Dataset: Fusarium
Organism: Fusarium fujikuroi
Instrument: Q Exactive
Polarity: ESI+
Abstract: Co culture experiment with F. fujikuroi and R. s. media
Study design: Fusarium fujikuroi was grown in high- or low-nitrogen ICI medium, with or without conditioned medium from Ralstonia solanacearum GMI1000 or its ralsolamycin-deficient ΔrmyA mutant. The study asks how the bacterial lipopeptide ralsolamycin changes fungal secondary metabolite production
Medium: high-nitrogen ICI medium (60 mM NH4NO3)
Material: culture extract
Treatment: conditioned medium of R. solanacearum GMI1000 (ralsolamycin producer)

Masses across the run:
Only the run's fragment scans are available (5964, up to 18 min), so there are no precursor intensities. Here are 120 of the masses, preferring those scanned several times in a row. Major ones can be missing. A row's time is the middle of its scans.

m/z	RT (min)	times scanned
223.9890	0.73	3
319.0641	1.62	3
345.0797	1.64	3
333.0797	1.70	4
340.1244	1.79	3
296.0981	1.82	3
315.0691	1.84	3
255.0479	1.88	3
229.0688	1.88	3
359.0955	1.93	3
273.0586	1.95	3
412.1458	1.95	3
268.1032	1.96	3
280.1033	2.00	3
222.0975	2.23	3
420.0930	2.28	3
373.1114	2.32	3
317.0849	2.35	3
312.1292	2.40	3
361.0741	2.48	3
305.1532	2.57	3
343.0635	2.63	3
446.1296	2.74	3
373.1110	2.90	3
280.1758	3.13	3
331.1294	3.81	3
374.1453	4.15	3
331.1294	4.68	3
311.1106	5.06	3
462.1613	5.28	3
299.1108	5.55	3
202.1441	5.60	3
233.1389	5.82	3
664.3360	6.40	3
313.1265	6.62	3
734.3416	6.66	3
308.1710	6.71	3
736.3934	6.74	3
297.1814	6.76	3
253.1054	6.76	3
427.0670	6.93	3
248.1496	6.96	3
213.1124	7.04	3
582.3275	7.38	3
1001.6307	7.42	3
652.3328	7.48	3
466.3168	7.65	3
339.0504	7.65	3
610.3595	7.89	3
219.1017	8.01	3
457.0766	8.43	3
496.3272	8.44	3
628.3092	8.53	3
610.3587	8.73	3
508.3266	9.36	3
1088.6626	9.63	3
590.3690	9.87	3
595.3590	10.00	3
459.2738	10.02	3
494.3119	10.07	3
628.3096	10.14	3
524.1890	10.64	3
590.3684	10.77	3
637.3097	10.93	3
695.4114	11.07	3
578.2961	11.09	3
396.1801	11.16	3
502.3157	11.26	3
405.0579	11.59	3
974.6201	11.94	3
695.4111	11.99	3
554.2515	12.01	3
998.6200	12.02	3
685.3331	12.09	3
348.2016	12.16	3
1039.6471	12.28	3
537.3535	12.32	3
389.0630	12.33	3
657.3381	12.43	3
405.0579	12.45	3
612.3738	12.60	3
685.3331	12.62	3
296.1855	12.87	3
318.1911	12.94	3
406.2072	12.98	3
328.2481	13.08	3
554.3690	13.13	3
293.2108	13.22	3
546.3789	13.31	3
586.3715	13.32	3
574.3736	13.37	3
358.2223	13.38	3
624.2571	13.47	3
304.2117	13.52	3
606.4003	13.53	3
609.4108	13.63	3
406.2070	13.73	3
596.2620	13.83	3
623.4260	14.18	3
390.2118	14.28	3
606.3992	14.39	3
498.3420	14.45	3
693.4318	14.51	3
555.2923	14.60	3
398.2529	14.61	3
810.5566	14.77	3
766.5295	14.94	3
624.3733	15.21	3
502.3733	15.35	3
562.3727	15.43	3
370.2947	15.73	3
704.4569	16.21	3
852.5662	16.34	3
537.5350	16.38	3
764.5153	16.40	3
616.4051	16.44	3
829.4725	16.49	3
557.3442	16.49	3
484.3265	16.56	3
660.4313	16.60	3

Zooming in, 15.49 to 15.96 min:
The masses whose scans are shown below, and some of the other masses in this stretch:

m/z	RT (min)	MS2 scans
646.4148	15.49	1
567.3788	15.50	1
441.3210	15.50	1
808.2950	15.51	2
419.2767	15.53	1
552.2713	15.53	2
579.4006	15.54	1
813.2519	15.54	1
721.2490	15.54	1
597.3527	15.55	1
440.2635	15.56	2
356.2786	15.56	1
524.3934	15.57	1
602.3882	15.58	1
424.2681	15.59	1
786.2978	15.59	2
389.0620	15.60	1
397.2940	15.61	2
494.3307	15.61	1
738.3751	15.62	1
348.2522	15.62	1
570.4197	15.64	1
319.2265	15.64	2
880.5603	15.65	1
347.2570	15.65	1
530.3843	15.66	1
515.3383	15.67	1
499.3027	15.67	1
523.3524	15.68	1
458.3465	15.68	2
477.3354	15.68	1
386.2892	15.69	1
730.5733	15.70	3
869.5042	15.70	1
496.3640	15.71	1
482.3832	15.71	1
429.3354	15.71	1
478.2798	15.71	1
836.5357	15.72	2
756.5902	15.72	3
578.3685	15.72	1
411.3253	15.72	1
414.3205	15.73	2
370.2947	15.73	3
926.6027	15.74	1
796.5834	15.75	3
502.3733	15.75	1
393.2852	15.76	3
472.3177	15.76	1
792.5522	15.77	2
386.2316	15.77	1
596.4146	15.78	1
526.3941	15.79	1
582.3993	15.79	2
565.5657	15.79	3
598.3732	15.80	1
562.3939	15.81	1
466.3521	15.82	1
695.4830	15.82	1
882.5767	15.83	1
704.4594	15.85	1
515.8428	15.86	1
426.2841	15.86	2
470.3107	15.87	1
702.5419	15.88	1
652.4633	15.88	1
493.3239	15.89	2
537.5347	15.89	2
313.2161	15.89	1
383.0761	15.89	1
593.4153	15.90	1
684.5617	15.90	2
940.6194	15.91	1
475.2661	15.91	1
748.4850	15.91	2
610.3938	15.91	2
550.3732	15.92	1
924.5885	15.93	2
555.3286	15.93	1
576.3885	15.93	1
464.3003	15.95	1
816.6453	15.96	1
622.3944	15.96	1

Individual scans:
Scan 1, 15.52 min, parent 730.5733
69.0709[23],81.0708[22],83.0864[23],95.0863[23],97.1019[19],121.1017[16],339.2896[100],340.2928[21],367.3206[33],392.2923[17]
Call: The ion is C41H81NO7P+. Class: Glycerophospholipids.
Fragment ions: 69.0709 C5H9+; 81.0708 C6H9+; 83.0864 C6H11+; 95.0863 C7H11+; 97.1019 C7H13+; 121.1017 C9H13+; 339.2896 C21H39O3+; 367.3206 C23H43O3+; 392.2923 C20H43NO4P+

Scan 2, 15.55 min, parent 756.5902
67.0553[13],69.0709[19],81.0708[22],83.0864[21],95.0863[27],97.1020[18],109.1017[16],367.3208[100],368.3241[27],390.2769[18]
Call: Ion C43H83NO7P+, likely [M+H]+ of C43H82NO7P; structure open. Class: Glycerophospholipids.
Fragment ions: 67.0553 C5H7+; 69.0709 C5H9+; 81.0708 C6H9+; 83.0864 C6H11+; 95.0863 C7H11+; 97.1020 C7H13+; 109.1017 C8H13+; 367.3208 C23H43O3+; 390.2769 C20H41NO4P+

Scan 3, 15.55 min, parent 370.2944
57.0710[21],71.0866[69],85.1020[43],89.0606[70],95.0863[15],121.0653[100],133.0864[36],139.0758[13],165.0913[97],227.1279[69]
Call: Ion C21H40NO4+, likely [M+NH4]+ of C21H36O4; structure open. Class: Phenol ethers.
Fragment ions: 57.0710 C4H9+; 71.0866 C5H11+; 85.1020 C6H13+; 95.0863 C7H11+; 121.0653 C8H9O+; 139.0758 C8H11O2+; 165.0913 C10H13O2+; 227.1279 C12H19O4+

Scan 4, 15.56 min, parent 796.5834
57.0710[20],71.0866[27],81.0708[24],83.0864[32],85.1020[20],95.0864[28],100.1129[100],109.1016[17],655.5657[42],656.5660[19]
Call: PE 40:4, C45H82NO8P, [M+H]+; phosphatidylethanolamine by its class-specific fragments.
Fragment ions: 57.0710 C4H9+; 71.0866 C5H11+; 81.0708 C6H9+; 83.0864 C6H11+; 85.1020 C6H13+; 95.0864 C7H11+; 100.1129 C6H14N+; 109.1016 C8H13+; 655.5657 C43H75O4+; 656.5660 C42H74NO4+

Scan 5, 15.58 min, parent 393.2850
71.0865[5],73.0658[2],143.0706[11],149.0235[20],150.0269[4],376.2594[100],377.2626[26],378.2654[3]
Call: Best ion formula, uncertain: C21H37N4O3+.
Structure candidates for C21H33N3O3 [M+NH4]+, most likely first: CC(C)(C)C(=O)Nc1cc(NC(=O)C(C)(C)C)cc(NC(=O)C(C)(C)C)c1, p=25%; none of these, p=75%
Fragment ions: 71.0865 C5H11+; 149.0235 C8H5O3+; 376.2594 C21H34N3O3+

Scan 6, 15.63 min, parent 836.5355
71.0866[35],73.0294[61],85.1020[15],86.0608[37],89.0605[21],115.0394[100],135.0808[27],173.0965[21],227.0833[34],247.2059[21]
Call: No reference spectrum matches. No confident formula. Small ions: 135.0808 C9H11O+, 115.0394 C5H7O3+, 89.0605 C4H9O2+, 86.0608 C4H8NO+, 85.1020 C6H13+, 73.0294 C3H5O2+.

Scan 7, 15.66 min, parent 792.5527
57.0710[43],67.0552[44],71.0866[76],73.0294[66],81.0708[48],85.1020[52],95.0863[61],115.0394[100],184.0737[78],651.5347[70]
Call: The ion is C45H79NO8P+. Class: Glycerophospholipids.
Fragment ions: 57.0710 C4H9+; 67.0552 C5H7+; 71.0866 C5H11+; 73.0294 C3H5O2+; 81.0708 C6H9+; 85.1020 C6H13+; 95.0863 C7H11+; 115.0394 C5H7O3+; 184.0737 C5H15NO4P+

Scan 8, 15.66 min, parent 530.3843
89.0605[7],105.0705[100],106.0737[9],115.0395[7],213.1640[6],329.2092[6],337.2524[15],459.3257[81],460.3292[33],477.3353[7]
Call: Ion C32H52NO5+, likely [M+NH4]+ of C32H48O5; structure open.
Structure candidates for C32H48O5 [M+NH4]+, most likely first: Cc1ccc(COC(=O)CCC(C)C2CCC3C4C(O)CC5CC(O)CCC5(C)C4CC(O)C23C)cc1, p=17%; CC(CCC(=O)OCCc1ccccc1)C1CCC2C3C(O)CC4CC(O)CCC4(C)C3CC(O)C12C (in silico), p=9%; none of these, p=74%
Fragment ions: 105.0705 C8H9+; 115.0395 C5H7O3+; 213.1640 C16H21+; 337.2524 C24H33O+; 459.3257 C32H43O2+

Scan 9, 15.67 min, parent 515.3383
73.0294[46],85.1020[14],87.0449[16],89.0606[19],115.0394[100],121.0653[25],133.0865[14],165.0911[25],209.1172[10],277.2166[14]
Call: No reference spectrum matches. No confident formula. Small ions: 133.0865 C6H13O3+, 121.0653 C8H9O+, 115.0394 C5H7O3+, 89.0606 C4H9O2+, 87.0449 C4H7O2+, 85.1020 C6H13+.

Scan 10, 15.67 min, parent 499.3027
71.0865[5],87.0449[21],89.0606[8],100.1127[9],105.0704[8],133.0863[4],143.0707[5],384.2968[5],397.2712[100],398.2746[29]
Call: Best ion formula, uncertain: C28H44NaO6+. This spectrum alone may not be enough to confirm it.
Fragment ions: 71.0865 C5H11+; 87.0449 C4H7O2+; 105.0704 C8H9+; 397.2712 C24H38NaO3+

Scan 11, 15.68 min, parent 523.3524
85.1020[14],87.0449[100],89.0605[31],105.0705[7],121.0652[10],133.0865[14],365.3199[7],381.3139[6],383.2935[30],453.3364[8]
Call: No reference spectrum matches. No confident formula. Small ions: 133.0865 C6H13O3+, 121.0652 C8H9O+, 105.0705 C8H9+, 89.0605 C4H9O2+, 87.0449 C4H7O2+, 85.1020 C6H13+.

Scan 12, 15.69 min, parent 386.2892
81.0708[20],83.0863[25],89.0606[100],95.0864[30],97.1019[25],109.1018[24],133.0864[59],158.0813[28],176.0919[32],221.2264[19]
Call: C21H40NO5+ fits the precursor's mass; [M+H]+ of C21H39NO5. Structure not assigned.
Fragment ions: 81.0708 C6H9+; 83.0863 C6H11+; 95.0864 C7H11+; 97.1019 C7H13+; 109.1018 C8H13+; 158.0813 C7H12NO3+; 176.0919 C7H14NO4+; 221.2264 C16H29+

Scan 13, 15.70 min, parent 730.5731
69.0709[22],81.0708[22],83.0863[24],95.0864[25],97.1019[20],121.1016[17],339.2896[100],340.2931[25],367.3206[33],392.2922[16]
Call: The ion is C41H81NO7P+. Class: Glycerophospholipids.
Fragment ions: 69.0709 C5H9+; 81.0708 C6H9+; 83.0863 C6H11+; 95.0864 C7H11+; 97.1019 C7H13+; 121.1016 C9H13+; 339.2896 C21H39O3+; 367.3206 C23H43O3+; 392.2922 C20H43NO4P+

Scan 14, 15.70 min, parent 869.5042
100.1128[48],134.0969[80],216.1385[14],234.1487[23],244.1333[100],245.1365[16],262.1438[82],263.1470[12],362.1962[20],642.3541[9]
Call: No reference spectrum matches. No confident formula. Small ions: 134.0969 C9H12N+, 100.1128 C6H14N+.

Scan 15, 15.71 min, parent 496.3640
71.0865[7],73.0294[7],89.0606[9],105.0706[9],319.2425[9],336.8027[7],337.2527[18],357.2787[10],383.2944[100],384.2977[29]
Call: Tentatively CCOC(=O)CCC(C)C1CCC2C3C(O)CC4CC(OC(C)=O)CCC4(C)C3CC(O)C12C or a related isomer (C28H46O6, [M+NH4]+).
Structure candidates for C28H46O6 [M+NH4]+, most likely first: CCOC(=O)CCC(C)C1CCC2C3C(O)CC4CC(OC(C)=O)CCC4(C)C3CC(O)C12C, p=10%; CC(CCC(=O)OCC=CCO)C1CCC2C3C(O)CC4CC(O)CCC4(C)C3CC(O)C12C, p=7%; none of these, p=83%
Fragment ions: 71.0865 C5H11+; 73.0294 C3H5O2+; 105.0706 C8H9+; 383.2944 C26H39O2+

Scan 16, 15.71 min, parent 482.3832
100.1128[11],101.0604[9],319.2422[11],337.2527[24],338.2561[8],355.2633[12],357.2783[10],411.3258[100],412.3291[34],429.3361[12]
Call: Tentatively CC(CCC(=O)OC(C)(C)C)C1CCC2C3C(O)CC4CC(O)CCC4(C)C3CC(O)C12C or a related isomer (C28H48O5, [M+NH4]+). Class: Steroids and steroid derivatives.
Fragment ions: 101.0604 C5H9O2+; 411.3258 C28H43O2+; 429.3361 C28H45O3+

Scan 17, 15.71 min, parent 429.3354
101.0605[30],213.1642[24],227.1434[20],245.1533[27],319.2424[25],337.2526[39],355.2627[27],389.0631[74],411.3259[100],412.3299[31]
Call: Appears at about the same time as scan 16, and together they fit one molecule, C28H48O5, as [M+NH4]+ there and [M+H-2H2O]+ here. The ion is then C28H45O3+.
Structure candidates for C28H48O5 [M+H-2H2O]+, most likely first: CC(CCC(=O)OC(C)(C)C)C1CCC2C3C(O)CC4CC(O)CCC4(C)C3CC(O)C12C, p=18%; CC(C)COC(=O)CCC(C)C1CCC2C3C(O)CC4CC(O)CCC4(C)C3CC(O)C12C, p=8%; none of these, p=74%
Fragment ions: 101.0605 C5H9O2+; 213.1642 C16H21+; 227.1434 C16H19O+; 411.3259 C28H43O2+

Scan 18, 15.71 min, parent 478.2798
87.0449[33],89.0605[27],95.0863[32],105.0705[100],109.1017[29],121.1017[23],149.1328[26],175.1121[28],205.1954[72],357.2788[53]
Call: Best ion formula, uncertain: C26H40NO7+.
Fragment ions: 87.0449 C4H7O2+; 95.0863 C7H11+; 105.0705 C8H9+; 109.1017 C8H13+; 121.1017 C9H13+; 149.1328 C11H17+; 175.1121 C12H15O+; 205.1954 C15H25+; 357.2788 C24H37O2+

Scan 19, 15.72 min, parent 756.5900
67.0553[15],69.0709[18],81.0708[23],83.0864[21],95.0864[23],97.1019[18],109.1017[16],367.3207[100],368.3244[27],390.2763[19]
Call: Ion C43H83NO7P+, likely [M+H]+ of C43H82NO7P; structure open. Class: Glycerophospholipids.
Fragment ions: 67.0553 C5H7+; 69.0709 C5H9+; 81.0708 C6H9+; 83.0864 C6H11+; 95.0864 C7H11+; 97.1019 C7H13+; 109.1017 C8H13+; 367.3207 C23H43O3+; 390.2763 C24H38O4+•

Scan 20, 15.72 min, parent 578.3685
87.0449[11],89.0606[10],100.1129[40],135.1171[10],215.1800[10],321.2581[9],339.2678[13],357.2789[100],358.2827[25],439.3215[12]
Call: Best ion formula, uncertain: C32H52NO8+.
Fragment ions: 87.0449 C4H7O2+; 135.1171 C10H15+; 215.1800 C16H23+; 321.2581 C24H33+; 357.2789 C24H37O2+; 439.3215 C29H43O3+

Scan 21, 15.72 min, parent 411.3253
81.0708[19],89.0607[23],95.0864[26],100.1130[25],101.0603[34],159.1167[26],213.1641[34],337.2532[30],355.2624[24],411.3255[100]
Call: The ion is C28H43O2+. Another ion of the same compound would help confirm this.
Fragment ions: 81.0708 C6H9+; 95.0864 C7H11+; 101.0603 C5H9O2+; 159.1167 C12H15+; 213.1641 C16H21+; 337.2532 C24H33O+; 411.3255 C28H43O2+ precursor

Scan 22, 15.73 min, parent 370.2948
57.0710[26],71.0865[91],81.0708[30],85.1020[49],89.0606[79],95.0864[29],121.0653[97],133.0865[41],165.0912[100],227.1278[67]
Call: Ion C21H40NO4+, likely [M+NH4]+ of C21H36O4; structure open. Class: Phenol ethers.
Fragment ions: 57.0710 C4H9+; 71.0865 C5H11+; 81.0708 C6H9+; 85.1020 C6H13+; 95.0864 C7H11+; 121.0653 C8H9O+; 165.0912 C10H13O2+; 227.1278 C12H19O4+

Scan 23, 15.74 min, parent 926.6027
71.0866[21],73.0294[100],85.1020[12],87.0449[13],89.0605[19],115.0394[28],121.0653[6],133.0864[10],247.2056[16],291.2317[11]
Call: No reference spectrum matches. No confident formula. Small ions: 133.0864 C6H13O3+, 121.0653 C8H9O+, 115.0394 C5H7O3+, 89.0605 C4H9O2+, 87.0449 C4H7O2+, 85.1020 C6H13+.

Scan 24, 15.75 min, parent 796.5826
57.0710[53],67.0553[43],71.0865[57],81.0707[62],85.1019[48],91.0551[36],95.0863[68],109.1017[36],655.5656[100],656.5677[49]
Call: PE 40:4, C45H82NO8P, [M+H]+; phosphatidylethanolamine by its class-specific fragments.
Fragment ions: 57.0710 C4H9+; 67.0553 C5H7+; 71.0865 C5H11+; 81.0707 C6H9+; 85.1019 C6H13+; 91.0551 C7H7+; 95.0863 C7H11+; 109.1017 C8H13+; 655.5656 C43H75O4+

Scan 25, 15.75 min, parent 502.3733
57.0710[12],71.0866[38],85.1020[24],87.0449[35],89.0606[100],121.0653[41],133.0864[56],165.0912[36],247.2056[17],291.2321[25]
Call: Ion C27H52NO7+, likely [M+NH4]+ of C27H48O7; structure open. Class: Benzene and substituted derivatives.
Structure candidates for C27H48O7 [M+NH4]+, most likely first: CCCCCCC(C)(C)c1ccc(OCCOCCOCCOCCOCCOCCO)cc1, p=21%; CCCCCCCCCc1ccc(OCCOCCOCCOCCOCCOCCO)cc1, p=14%; none of these, p=65%
Fragment ions: 57.0710 C4H9+; 71.0866 C5H11+; 85.1020 C6H13+; 87.0449 C4H7O2+; 121.0653 C8H9O+; 165.0912 C10H13O2+; 247.2056 C17H27O+

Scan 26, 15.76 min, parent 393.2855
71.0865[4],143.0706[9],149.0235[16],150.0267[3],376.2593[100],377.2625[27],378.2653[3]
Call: Best ion formula, uncertain: C21H37N4O3+.
Structure candidates for C21H33N3O3 [M+NH4]+, most likely first: CC(C)(C)C(=O)Nc1cc(NC(=O)C(C)(C)C)cc(NC(=O)C(C)(C)C)c1, p=25%; none of these, p=75%
Fragment ions: 71.0865 C5H11+; 149.0235 C8H5O3+; 376.2593 C21H34N3O3+

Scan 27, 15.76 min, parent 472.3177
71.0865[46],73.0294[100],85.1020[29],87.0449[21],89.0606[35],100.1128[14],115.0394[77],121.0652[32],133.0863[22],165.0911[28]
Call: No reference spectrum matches. No confident formula. Small ions: 133.0863 C6H13O3+, 121.0652 C8H9O+, 115.0394 C5H7O3+, 100.1128 C6H14N+, 89.0606 C4H9O2+, 87.0449 C4H7O2+, 85.1020 C6H13+.

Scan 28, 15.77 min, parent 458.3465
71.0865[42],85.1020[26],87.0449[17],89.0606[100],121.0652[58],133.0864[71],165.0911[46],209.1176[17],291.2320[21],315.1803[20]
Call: The ion is C25H48NO6+.
Fragment ions: 71.0865 C5H11+; 85.1020 C6H13+; 87.0449 C4H7O2+; 121.0652 C8H9O+; 165.0911 C10H13O2+; 209.1176 C12H17O3+; 315.1803 C16H27O6+

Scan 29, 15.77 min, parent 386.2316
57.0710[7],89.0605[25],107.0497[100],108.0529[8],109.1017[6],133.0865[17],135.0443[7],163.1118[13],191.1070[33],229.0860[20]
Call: Ion C23H32NO4+, likely [M+NH4]+ of C23H28O4; structure open.
Structure candidates for C23H28O4 [M+NH4]+, most likely first: CC(C)(C)c1cc(C=O)cc(Cc2cc(C=O)cc(C(C)(C)C)c2O)c1O, p=10%; CC(C)(C)c1cc(Cc2cc(C=O)c(O)c(C(C)(C)C)c2)cc(C=O)c1O, p=5%; none of these, p=85%
Fragment ions: 57.0710 C4H9+; 107.0497 C7H7O+; 109.1017 C8H13+; 135.0443 C8H7O2+; 163.1118 C11H15O+; 191.1070 C12H15O2+; 229.0860 C14H13O3+

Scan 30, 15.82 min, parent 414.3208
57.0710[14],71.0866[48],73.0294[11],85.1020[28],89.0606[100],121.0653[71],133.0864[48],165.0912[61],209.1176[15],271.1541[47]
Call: The ion is C23H44NO5+.
Fragment ions: 57.0710 C4H9+; 71.0866 C5H11+; 73.0294 C3H5O2+; 85.1020 C6H13+; 121.0653 C8H9O+; 165.0912 C10H13O2+; 209.1176 C12H17O3+; 271.1541 C14H23O5+

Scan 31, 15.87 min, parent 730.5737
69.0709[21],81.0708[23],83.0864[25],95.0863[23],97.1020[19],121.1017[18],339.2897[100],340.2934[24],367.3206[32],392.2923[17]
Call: The ion is C41H81NO7P+. Class: Glycerophospholipids.
Fragment ions: 69.0709 C5H9+; 81.0708 C6H9+; 83.0864 C6H11+; 95.0863 C7H11+; 97.1020 C7H13+; 121.1017 C9H13+; 339.2897 C21H39O3+; 367.3206 C23H43O3+; 392.2923 C20H43NO4P+

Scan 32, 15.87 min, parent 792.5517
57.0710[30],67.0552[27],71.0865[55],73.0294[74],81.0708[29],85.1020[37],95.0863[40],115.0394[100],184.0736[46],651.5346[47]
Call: The ion is C45H79NO8P+. Class: Glycerophospholipids.
Fragment ions: 57.0710 C4H9+; 67.0552 C5H7+; 71.0865 C5H11+; 73.0294 C3H5O2+; 81.0708 C6H9+; 85.1020 C6H13+; 95.0863 C7H11+; 115.0394 C5H7O3+; 184.0736 C5H15NO4P+

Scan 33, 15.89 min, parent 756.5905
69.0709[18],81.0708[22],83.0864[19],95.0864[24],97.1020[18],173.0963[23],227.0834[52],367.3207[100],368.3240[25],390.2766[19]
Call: Ion C43H83NO7P+, likely [M+H]+ of C43H82NO7P; structure open. Class: Glycerophospholipids.
Fragment ions: 69.0709 C5H9+; 81.0708 C6H9+; 83.0864 C6H11+; 95.0864 C7H11+; 97.1020 C7H13+; 173.0963 C12H13O+; 227.0834 C11H16O3P+; 367.3207 C23H43O3+; 390.2766 C20H41NO4P+

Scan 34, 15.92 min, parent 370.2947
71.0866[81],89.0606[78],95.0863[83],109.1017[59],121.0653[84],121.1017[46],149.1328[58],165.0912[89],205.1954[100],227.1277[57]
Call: Ion C21H40NO4+, likely [M+NH4]+ of C21H36O4; structure open.
Fragment ions: 71.0866 C5H11+; 95.0863 C7H11+; 109.1017 C8H13+; 121.0653 C8H9O+; 121.1017 C9H13+; 149.1328 C11H17+; 165.0912 C10H13O2+; 205.1954 C15H25+; 227.1277 C12H19O4+

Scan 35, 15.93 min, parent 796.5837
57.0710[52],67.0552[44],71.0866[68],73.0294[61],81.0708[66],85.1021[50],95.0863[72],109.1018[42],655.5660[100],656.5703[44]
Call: PE 40:4, C45H82NO8P, [M+H]+; phosphatidylethanolamine by its class-specific fragments.
Fragment ions: 57.0710 C4H9+; 67.0552 C5H7+; 71.0866 C5H11+; 73.0294 C3H5O2+; 81.0708 C6H9+; 85.1021 C6H13+; 95.0863 C7H11+; 109.1018 C8H13+; 655.5660 C43H75O4+

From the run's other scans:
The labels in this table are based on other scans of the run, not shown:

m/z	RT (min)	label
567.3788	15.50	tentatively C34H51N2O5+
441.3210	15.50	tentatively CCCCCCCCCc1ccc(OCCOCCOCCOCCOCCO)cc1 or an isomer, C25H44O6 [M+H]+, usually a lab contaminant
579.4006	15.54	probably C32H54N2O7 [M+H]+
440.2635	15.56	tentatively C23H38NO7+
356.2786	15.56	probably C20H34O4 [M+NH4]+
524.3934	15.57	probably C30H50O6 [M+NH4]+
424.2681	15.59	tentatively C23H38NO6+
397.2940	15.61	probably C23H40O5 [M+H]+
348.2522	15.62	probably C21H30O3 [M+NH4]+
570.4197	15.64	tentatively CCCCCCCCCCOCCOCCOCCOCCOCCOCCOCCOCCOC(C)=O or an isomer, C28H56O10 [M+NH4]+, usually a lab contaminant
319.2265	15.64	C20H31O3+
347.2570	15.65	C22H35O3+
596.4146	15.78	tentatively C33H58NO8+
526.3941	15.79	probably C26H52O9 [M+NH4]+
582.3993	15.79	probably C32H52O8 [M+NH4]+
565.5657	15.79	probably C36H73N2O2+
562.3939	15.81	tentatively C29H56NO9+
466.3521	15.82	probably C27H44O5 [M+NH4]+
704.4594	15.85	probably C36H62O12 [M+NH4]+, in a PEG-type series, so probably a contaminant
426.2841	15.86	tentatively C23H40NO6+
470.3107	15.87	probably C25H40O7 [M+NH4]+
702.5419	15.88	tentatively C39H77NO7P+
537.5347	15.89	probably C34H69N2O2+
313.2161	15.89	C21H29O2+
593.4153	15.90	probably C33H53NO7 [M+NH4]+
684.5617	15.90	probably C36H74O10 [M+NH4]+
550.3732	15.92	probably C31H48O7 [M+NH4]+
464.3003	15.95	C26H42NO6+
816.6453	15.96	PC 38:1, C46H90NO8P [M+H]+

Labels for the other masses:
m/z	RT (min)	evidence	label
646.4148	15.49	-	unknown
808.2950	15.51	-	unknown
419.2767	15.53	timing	probably [M+Na]+ of the molecule that gives 397.2940 (C23H40O5)
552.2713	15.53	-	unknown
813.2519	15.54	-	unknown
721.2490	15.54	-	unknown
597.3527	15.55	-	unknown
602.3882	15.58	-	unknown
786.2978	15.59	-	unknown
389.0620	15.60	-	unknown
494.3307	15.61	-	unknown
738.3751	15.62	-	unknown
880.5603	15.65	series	probably an ethoxylated polymer, one of a series with steps of C2H4O
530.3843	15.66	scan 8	probably C32H48O5 [M+NH4]+
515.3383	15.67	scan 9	unknown
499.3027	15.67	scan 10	tentatively C28H44NaO6+
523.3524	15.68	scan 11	unknown
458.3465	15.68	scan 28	C25H48NO6+, in a PEG-type series, so probably a contaminant
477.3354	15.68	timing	probably [M+H-2H2O]+ of the molecule that gives 530.3843 (C32H48O5)
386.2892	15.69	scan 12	probably C21H39NO5 [M+H]+
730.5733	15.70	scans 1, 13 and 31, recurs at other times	C41H81NO7P+ (perhaps background, or a peak's tail)
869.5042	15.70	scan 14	unknown
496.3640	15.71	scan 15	tentatively CCOC(=O)CCC(C)C1CCC2C3C(O)CC4CC(OC(C)=O)CCC4(C)C3CC(O)C12C or an isomer, C28H46O6 [M+NH4]+
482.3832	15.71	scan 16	tentatively CC(CCC(=O)OC(C)(C)C)C1CCC2C3C(O)CC4CC(O)CCC4(C)C3CC(O)C12C or an isomer, C28H48O5 [M+NH4]+
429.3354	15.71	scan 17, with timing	probably [M+H-2H2O]+ of the molecule that gives 482.3832 (C28H48O5)
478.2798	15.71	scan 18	tentatively C26H40NO7+
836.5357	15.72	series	probably an ethoxylated polymer, one of a series with steps of C2H4O
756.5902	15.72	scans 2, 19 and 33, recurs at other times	probably C43H82NO7P [M+H]+ (perhaps background, or a peak's tail)
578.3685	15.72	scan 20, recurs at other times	tentatively C32H52NO8+ (perhaps background, or a peak's tail)
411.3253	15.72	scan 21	probably C28H43O2+
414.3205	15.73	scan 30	C23H44NO5+, in a PEG-type series, so probably a contaminant
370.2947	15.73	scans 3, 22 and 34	probably C21H36O4 [M+NH4]+, in a PEG-type series, so probably a contaminant
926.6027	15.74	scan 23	unknown
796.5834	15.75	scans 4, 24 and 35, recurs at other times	PE 40:4, C45H82NO8P [M+H]+ (perhaps background, or a peak's tail)
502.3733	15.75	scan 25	probably C27H48O7 [M+NH4]+
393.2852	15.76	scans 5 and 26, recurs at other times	tentatively C21H37N4O3+ (perhaps background, or a peak's tail)
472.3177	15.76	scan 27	unknown
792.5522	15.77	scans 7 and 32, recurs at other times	C45H79NO8P+ (perhaps background, or a peak's tail)
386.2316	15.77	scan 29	probably C23H28O4 [M+NH4]+
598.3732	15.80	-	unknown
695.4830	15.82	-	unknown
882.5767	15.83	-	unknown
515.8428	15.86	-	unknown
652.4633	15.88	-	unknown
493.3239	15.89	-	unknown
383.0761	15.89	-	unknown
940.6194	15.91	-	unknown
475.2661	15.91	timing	probably [M+Na]+ of the molecule that gives 470.3107 (C25H40O7)
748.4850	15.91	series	probably an ethoxylated polymer, one of a series with steps of C2H4O
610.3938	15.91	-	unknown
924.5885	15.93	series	probably an ethoxylated polymer, one of a series with steps of C2H4O
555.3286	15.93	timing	probably [M+Na]+ of the molecule that gives 550.3732 (C31H48O7)
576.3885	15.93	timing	probably [M+H]+ of the molecule that gives 593.4153 (C33H53NO7)
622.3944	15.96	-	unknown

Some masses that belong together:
- At 15.61 min, 2 masses probably come from one molecule, C23H40O5: 397.2940 [M+H]+ and 419.2767 [M+Na]+.
- At 15.66 min, 2 masses probably come from one molecule, C32H48O5: 530.3843 [M+NH4]+ and 477.3354 [M+H-2H2O]+.
- At 15.71 min, 2 masses probably come from one molecule, tentatively CC(CCC(=O)OC(C)(C)C)C1CCC2C3C(O)CC4CC(O)CCC4(C)C3CC(O)C12C or an isomer (C28H48O5): 482.3832 [M+NH4]+ and 429.3354 [M+H-2H2O]+.
- At 15.87 min, 2 masses probably come from one molecule, C25H40O7: 470.3107 [M+NH4]+ and 475.2661 [M+Na]+.
- At 15.90 min, 2 masses probably come from one molecule, C33H53NO7: 593.4153 [M+NH4]+ and 576.3885 [M+H]+.
- At 15.92 min, 2 masses probably come from one molecule, C31H48O7: 550.3732 [M+NH4]+ and 555.3286 [M+Na]+.